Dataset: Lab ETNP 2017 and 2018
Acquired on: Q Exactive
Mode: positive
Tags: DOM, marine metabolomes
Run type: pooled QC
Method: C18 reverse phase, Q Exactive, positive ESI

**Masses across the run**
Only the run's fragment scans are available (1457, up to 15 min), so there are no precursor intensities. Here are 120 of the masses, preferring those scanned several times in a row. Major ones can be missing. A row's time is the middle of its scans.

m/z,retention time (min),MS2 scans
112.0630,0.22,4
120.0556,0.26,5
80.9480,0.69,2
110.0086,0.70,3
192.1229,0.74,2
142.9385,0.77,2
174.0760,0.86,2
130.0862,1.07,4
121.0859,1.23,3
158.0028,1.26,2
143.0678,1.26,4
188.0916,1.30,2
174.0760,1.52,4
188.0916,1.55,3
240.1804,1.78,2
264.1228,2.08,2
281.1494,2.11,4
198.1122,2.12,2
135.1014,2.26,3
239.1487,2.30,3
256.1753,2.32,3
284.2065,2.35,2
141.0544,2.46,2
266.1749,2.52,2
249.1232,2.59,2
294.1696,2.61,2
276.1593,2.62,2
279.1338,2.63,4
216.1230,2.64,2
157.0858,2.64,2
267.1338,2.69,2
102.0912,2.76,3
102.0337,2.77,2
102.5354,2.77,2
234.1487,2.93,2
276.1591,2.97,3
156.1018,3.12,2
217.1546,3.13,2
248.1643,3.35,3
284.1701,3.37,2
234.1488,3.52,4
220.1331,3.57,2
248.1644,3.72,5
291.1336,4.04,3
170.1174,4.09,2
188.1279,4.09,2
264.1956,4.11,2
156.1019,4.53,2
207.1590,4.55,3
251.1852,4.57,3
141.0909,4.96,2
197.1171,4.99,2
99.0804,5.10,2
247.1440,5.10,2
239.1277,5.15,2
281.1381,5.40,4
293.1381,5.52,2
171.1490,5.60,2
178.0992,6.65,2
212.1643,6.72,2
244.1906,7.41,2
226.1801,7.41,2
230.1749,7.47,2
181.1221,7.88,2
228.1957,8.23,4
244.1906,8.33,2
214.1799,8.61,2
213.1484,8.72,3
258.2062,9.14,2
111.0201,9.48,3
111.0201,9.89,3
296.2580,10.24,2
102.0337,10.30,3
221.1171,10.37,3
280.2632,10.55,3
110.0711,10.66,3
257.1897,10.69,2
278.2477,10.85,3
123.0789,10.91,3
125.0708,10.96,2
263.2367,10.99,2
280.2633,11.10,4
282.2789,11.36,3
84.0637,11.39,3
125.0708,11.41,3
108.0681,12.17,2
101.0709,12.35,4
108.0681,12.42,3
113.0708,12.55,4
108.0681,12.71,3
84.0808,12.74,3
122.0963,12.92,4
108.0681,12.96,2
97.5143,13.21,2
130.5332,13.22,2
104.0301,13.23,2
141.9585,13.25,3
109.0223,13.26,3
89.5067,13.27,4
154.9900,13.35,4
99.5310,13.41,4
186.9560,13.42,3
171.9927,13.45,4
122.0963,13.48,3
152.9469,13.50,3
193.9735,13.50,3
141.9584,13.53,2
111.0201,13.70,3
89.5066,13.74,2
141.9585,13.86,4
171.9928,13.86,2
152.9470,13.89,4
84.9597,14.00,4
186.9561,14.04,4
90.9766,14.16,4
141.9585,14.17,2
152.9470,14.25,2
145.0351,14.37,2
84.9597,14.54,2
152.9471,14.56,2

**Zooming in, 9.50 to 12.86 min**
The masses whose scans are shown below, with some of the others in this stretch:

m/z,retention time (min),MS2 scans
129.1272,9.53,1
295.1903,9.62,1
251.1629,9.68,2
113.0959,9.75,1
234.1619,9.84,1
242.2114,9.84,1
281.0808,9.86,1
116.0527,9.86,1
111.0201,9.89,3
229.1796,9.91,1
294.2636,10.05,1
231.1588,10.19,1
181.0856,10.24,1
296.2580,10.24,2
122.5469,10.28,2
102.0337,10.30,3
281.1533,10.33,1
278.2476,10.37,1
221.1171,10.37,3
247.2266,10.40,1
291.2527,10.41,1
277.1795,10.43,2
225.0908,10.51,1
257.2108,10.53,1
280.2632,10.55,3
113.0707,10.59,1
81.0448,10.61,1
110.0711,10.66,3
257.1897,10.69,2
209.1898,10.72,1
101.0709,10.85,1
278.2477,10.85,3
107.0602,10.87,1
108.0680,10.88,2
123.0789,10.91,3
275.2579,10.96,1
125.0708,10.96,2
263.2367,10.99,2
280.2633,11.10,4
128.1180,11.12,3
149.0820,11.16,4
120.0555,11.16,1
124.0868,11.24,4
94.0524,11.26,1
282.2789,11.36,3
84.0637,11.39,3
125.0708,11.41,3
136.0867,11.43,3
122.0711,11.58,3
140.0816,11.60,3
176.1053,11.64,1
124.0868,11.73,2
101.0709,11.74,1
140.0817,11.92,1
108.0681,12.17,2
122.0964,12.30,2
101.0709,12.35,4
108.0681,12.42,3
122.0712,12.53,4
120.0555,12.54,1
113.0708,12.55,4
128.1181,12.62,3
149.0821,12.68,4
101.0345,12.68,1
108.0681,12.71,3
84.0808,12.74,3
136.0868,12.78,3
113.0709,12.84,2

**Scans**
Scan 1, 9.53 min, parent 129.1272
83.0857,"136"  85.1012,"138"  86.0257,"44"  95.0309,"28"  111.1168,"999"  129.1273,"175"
Likely formula C8H16O ([M+H]+, ion C8H17O+). Estimated probability 0.85.
Assigned peaks: 83.0857: C6H11+; 85.1012: C6H13+; 111.1168: C8H15+; 129.1273: C8H17O+ (precursor)

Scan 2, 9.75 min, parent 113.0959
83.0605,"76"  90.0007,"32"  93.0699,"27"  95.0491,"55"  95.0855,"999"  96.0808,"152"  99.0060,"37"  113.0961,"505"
Likely formula C7H12O ([M+H]+, ion C7H13O+). Estimated probability 0.97.
Assigned peaks: 95.0855: C7H11+; 113.0961: C7H13O+ (precursor)
Structure candidates for C7H12O [M+H]+, most likely first: 33% 2-methylcyclohexanone, CC1CCCCC1=O; 5% 4-Heptenal, CCC=CCCC=O; 5% 5-Methyl-5-hexen-2-one, C=C(C)CCC(C)=O; 5% 5-Hepten-2-one, CC=CCCC(C)=O; 4% 4-methylcyclohexanone, CC1CCC(=O)CC1; 48% none of these

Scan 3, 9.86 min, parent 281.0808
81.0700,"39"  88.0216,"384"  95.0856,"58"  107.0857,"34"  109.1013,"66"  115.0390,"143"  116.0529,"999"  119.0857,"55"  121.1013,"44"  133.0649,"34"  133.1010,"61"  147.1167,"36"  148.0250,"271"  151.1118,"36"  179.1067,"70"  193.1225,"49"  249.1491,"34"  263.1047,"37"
Likely formula C10H20N2OS3 ([M+H]+, ion C10H21N2OS3+). Estimated probability 0.95.
Assigned peaks: 88.0216: C3H6NS+; 95.0856: C7H11+; 109.1013: C8H13+; 116.0529: C5H10NS+; 119.0857: C9H11+; 121.1013: C9H13+; 133.1010: C10H13+; 148.0250: C5H10NS2+
Structure candidates for C10H20N2OS3 [M+H]+, most likely first: 27% S-(diethylcarbamothioylsulfanyl) N,N-diethylcarbamothioate, CCN(CC)C(=O)SSC(=S)N(CC)CC; 73% none of these

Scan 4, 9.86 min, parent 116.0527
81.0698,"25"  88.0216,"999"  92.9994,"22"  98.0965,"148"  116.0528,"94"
Likely formula C5H9NS ([M+H]+, ion C5H10NS+). Estimated probability 0.93.
Assigned peaks: 88.0216: C3H6NS+; 116.0528: C5H10NS+ (precursor)

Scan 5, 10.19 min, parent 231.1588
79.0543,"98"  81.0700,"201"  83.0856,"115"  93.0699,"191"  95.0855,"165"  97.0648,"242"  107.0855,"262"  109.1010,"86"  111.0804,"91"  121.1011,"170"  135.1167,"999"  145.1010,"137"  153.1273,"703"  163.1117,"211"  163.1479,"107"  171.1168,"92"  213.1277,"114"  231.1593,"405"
Ion formula C12H23O4+; adduct and structure open. Estimated probability 1.00.
Assigned peaks: 79.0543: C6H7+; 81.0700: C6H9+; 83.0856: C6H11+; 93.0699: C7H9+; 95.0855: C7H11+; 97.0648: C6H9O+; 107.0855: C8H11+; 109.1010: C8H13+; 111.0804: C7H11O+; 121.1011: C9H13+; 135.1167: C10H15+; 145.1010: C11H13+; 153.1273: C10H17O+; 163.1117: C11H15O+; 231.1593: C12H23O4+ (precursor)

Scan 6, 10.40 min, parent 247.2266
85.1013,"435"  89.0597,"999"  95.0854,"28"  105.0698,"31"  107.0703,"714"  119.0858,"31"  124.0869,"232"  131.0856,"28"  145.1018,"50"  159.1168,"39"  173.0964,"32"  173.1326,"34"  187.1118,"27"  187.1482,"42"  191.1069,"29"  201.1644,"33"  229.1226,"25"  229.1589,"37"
Likely formula C14H30O3 ([M+H]+, ion C14H31O3+). Estimated probability 0.98.
Assigned peaks: 85.1013: C6H13+; 107.0703: C4H11O3+
Structure candidates for C14H30O3 [M+H]+, most likely first: 37% 2-(2-decoxyethoxy)ethanol, CCCCCCCCCCOCCOCCO; 63% none of these

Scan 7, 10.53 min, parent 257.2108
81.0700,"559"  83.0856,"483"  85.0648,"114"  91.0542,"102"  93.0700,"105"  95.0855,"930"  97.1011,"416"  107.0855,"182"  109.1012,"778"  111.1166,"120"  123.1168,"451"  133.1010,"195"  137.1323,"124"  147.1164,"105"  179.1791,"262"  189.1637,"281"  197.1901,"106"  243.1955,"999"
Ion formula C15H29O3+; adduct and structure open. Estimated probability 1.00.
Assigned peaks: 81.0700: C6H9+; 83.0856: C6H11+; 85.0648: C5H9O+; 91.0542: C7H7+; 93.0700: C7H9+; 95.0855: C7H11+; 97.1011: C7H13+; 107.0855: C8H11+; 109.1012: C8H13+; 111.1166: C8H15+; 123.1168: C9H15+; 133.1010: C10H13+; 137.1323: C10H17+; 179.1791: C13H23+; 189.1637: C14H21+; 197.1901: C13H25O+; 243.1955: C14H27O3+

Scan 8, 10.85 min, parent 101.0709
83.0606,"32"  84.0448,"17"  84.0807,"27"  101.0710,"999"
Ion formula C4H9N2O+; adduct and structure open. Estimated probability 0.99.
Assigned peaks: 83.0606: C4H7N2+; 84.0448: C4H6NO+; 101.0710: C4H9N2O+ (precursor)

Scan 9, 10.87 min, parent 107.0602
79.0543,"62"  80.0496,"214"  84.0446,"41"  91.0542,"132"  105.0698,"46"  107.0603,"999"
Ion formula C6H7N2+; adduct and structure open. Another ion of the same compound would help confirm this.

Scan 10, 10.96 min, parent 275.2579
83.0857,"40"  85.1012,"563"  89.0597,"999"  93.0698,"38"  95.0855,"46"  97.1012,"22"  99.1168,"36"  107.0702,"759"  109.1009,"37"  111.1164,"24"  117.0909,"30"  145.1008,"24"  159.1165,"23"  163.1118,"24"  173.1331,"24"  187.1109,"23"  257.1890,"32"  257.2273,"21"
Likely formula C16H34O3 ([M+H]+, ion C16H35O3+). Estimated probability 0.97.
Assigned peaks: 83.0857: C6H11+; 85.1012: C6H13+; 95.0855: C7H11+; 107.0702: C4H11O3+
Structure candidates for C16H34O3 [M+H]+, most likely first: 54% 2-(2-dodecoxyethoxy)ethanol, CCCCCCCCCCCCOCCOCCO; 46% none of these

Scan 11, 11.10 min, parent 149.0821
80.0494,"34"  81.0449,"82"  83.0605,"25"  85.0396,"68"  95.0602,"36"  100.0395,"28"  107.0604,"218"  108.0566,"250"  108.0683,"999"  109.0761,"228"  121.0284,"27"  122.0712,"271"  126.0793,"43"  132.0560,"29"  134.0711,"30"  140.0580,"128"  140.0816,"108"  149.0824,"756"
Ion formula C7H9N4+; adduct and structure open. Estimated probability 1.00.
Assigned peaks: 81.0449: C4H5N2+; 107.0604: C6H7N2+; 108.0683: C6H8N2+•; 109.0761: C6H9N2+; 122.0712: C6H8N3+; 149.0824: C7H9N4+ (precursor)

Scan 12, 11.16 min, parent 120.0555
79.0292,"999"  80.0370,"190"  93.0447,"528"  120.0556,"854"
Ion formula C6H6N3+; adduct and structure open. Estimated probability 1.00.
Assigned peaks: 79.0292: C4H3N2+; 80.0370: C4H4N2+•; 93.0447: C5H5N2+; 120.0556: C6H6N3+ (precursor)

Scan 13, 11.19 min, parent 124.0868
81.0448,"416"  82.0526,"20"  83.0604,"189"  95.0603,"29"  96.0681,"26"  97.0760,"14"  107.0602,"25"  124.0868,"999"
Ion formula C6H10N3+; adduct and structure open. Estimated probability 1.00.
Assigned peaks: 81.0448: C4H5N2+; 83.0604: C4H7N2+; 95.0603: C5H7N2+; 107.0602: C6H7N2+; 124.0868: C6H10N3+ (precursor)

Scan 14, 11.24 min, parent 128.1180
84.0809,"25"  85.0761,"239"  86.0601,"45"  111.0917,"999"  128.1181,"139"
Likely formula C6H13N3 ([M+H]+, ion C6H14N3+). Estimated probability 0.89.
Assigned peaks: 85.0761: C4H9N2+; 111.0917: C6H11N2+; 128.1181: C6H14N3+ (precursor)

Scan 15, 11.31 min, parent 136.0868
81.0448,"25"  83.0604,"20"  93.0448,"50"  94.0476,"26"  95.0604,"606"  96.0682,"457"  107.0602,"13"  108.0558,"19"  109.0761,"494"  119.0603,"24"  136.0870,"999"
Ion formula C7H10N3+; adduct and structure open. Estimated probability 1.00.
Assigned peaks: 81.0448: C4H5N2+; 93.0448: C5H5N2+; 95.0604: C5H7N2+; 109.0761: C6H9N2+; 136.0870: C7H10N3+ (precursor)

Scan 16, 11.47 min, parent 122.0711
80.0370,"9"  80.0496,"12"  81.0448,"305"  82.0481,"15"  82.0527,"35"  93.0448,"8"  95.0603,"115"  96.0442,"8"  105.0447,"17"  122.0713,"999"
Ion formula C6H8N3+; adduct and structure open. Estimated probability 1.00.
Assigned peaks: 81.0448: C4H5N2+; 95.0603: C5H7N2+; 105.0447: C6H5N2+; 122.0713: C6H8N3+ (precursor)

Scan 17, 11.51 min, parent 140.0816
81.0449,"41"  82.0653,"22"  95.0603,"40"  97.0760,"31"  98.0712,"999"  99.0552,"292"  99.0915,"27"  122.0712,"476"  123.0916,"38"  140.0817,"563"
Ion formula C6H10N3O+; adduct and structure open. Estimated probability 1.00. Class: Organonitrogen compounds.
Assigned peaks: 81.0449: C4H5N2+; 95.0603: C5H7N2+; 98.0712: C4H8N3+; 99.0552: C4H7N2O+; 122.0712: C6H8N3+; 140.0817: C6H10N3O+ (precursor)

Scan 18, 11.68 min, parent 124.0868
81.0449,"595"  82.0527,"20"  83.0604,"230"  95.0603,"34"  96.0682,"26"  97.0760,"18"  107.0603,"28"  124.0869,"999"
Ion formula C6H10N3+; adduct and structure open. Estimated probability 1.00.
Assigned peaks: 81.0449: C4H5N2+; 83.0604: C4H7N2+; 95.0603: C5H7N2+; 107.0603: C6H7N2+; 124.0869: C6H10N3+ (precursor)

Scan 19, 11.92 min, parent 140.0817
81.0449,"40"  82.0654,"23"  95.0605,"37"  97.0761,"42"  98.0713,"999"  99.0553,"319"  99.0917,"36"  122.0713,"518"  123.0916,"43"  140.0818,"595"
Ion formula C6H10N3O+; adduct and structure open. Estimated probability 1.00.
Assigned peaks: 97.0761: C5H9N2+; 98.0713: C4H8N3+; 99.0553: C4H7N2O+; 122.0713: C6H8N3+; 140.0818: C6H10N3O+ (precursor)

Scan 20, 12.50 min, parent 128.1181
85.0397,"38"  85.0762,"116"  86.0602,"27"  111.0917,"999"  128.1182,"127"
Likely formula C6H13N3 ([M+H]+, ion C6H14N3+). Estimated probability 0.97.
Assigned peaks: 85.0762: C4H9N2+; 111.0917: C6H11N2+; 128.1182: C6H14N3+ (precursor)

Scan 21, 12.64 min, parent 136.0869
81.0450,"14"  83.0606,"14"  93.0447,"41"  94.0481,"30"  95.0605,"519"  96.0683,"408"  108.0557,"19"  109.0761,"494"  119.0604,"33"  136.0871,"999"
Ion formula C7H10N3+; adduct and structure open. Estimated probability 1.00.
Assigned peaks: 93.0447: C5H5N2+; 95.0605: C5H7N2+; 109.0761: C6H9N2+; 119.0604: C7H7N2+; 136.0871: C7H10N3+ (precursor)

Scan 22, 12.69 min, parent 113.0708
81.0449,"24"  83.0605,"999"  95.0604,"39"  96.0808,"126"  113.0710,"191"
Ion formula C5H9N2O+; adduct and structure open. Estimated probability 1.00.
Assigned peaks: 83.0605: C4H7N2+; 113.0710: C5H9N2O+ (precursor)

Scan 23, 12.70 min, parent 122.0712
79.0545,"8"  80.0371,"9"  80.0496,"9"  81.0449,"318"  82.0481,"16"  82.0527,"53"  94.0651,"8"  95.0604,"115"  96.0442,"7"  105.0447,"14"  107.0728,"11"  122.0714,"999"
Ion formula C6H8N3+; adduct and structure open. Estimated probability 1.00.
Assigned peaks: 81.0449: C4H5N2+; 95.0604: C5H7N2+; 105.0447: C6H5N2+; 122.0714: C6H8N3+ (precursor)

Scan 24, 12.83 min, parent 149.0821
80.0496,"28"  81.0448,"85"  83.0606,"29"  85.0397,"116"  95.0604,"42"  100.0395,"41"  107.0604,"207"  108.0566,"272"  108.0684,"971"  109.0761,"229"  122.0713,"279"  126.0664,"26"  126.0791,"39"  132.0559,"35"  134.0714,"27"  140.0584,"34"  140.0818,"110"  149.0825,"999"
Ion formula C7H9N4+; adduct and structure open. Estimated probability 1.00.
Assigned peaks: 81.0448: C4H5N2+; 95.0604: C5H7N2+; 107.0604: C6H7N2+; 108.0684: C6H8N2+•; 109.0761: C6H9N2+; 122.0713: C6H8N3+; 149.0825: C7H9N4+ (precursor)

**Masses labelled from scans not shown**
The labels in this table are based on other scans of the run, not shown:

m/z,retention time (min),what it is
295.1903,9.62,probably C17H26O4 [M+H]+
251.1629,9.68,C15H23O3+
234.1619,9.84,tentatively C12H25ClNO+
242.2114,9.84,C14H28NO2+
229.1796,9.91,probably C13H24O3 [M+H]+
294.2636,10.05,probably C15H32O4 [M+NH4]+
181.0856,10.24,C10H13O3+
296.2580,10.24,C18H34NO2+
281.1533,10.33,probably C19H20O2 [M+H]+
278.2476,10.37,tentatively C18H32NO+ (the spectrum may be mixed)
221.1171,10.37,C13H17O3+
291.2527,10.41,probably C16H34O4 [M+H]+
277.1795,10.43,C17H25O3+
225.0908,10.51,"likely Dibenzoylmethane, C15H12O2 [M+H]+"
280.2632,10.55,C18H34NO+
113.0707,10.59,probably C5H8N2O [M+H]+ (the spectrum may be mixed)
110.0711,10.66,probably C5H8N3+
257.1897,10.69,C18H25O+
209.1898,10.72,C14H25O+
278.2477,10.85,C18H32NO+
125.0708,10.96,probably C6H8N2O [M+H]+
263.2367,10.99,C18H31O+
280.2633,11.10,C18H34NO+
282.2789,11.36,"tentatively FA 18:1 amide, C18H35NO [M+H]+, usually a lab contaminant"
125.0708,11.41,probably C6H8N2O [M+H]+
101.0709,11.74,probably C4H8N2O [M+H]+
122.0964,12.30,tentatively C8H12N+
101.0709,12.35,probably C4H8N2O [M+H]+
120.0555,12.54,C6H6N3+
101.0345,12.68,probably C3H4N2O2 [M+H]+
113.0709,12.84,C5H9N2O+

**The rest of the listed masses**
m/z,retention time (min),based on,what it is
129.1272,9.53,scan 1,probably C8H16O [M+H]+
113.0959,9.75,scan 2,probably C7H12O [M+H]+
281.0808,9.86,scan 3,probably C10H20N2OS3 [M+H]+
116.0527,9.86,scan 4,probably C5H9NS [M+H]+
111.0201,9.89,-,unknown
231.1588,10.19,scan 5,C12H23O4+
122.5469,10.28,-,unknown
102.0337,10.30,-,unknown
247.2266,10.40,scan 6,probably C14H30O3 [M+H]+
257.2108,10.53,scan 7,C15H29O3+
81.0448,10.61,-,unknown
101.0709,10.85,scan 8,C4H9N2O+
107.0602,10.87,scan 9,probably C6H7N2+
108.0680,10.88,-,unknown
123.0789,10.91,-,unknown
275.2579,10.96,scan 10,probably C16H34O3 [M+H]+
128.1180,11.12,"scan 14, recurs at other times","probably C6H13N3 [M+H]+ (perhaps background, or a peak's tail)"
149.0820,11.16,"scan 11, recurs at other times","C7H9N4+ (perhaps background, or a peak's tail)"
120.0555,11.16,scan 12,C6H6N3+
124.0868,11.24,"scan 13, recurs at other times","C6H10N3+ (perhaps background, or a peak's tail)"
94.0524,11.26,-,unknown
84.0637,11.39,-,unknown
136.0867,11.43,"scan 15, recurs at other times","C7H10N3+ (perhaps background, or a peak's tail)"
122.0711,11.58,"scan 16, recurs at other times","C6H8N3+ (perhaps background, or a peak's tail)"
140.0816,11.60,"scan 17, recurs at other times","C6H10N3O+ (perhaps background, or a peak's tail)"
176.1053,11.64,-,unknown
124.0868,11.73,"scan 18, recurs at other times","C6H10N3+ (perhaps background, or a peak's tail)"
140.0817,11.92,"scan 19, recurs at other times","C6H10N3O+ (perhaps background, or a peak's tail)"
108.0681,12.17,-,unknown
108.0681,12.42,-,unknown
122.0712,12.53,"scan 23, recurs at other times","C6H8N3+ (perhaps background, or a peak's tail)"
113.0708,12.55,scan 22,C5H9N2O+
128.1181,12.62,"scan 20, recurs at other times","probably C6H13N3 [M+H]+ (perhaps background, or a peak's tail)"
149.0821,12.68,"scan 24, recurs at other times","C7H9N4+ (perhaps background, or a peak's tail)"
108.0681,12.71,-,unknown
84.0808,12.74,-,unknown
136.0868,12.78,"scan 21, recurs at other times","C7H10N3+ (perhaps background, or a peak's tail)"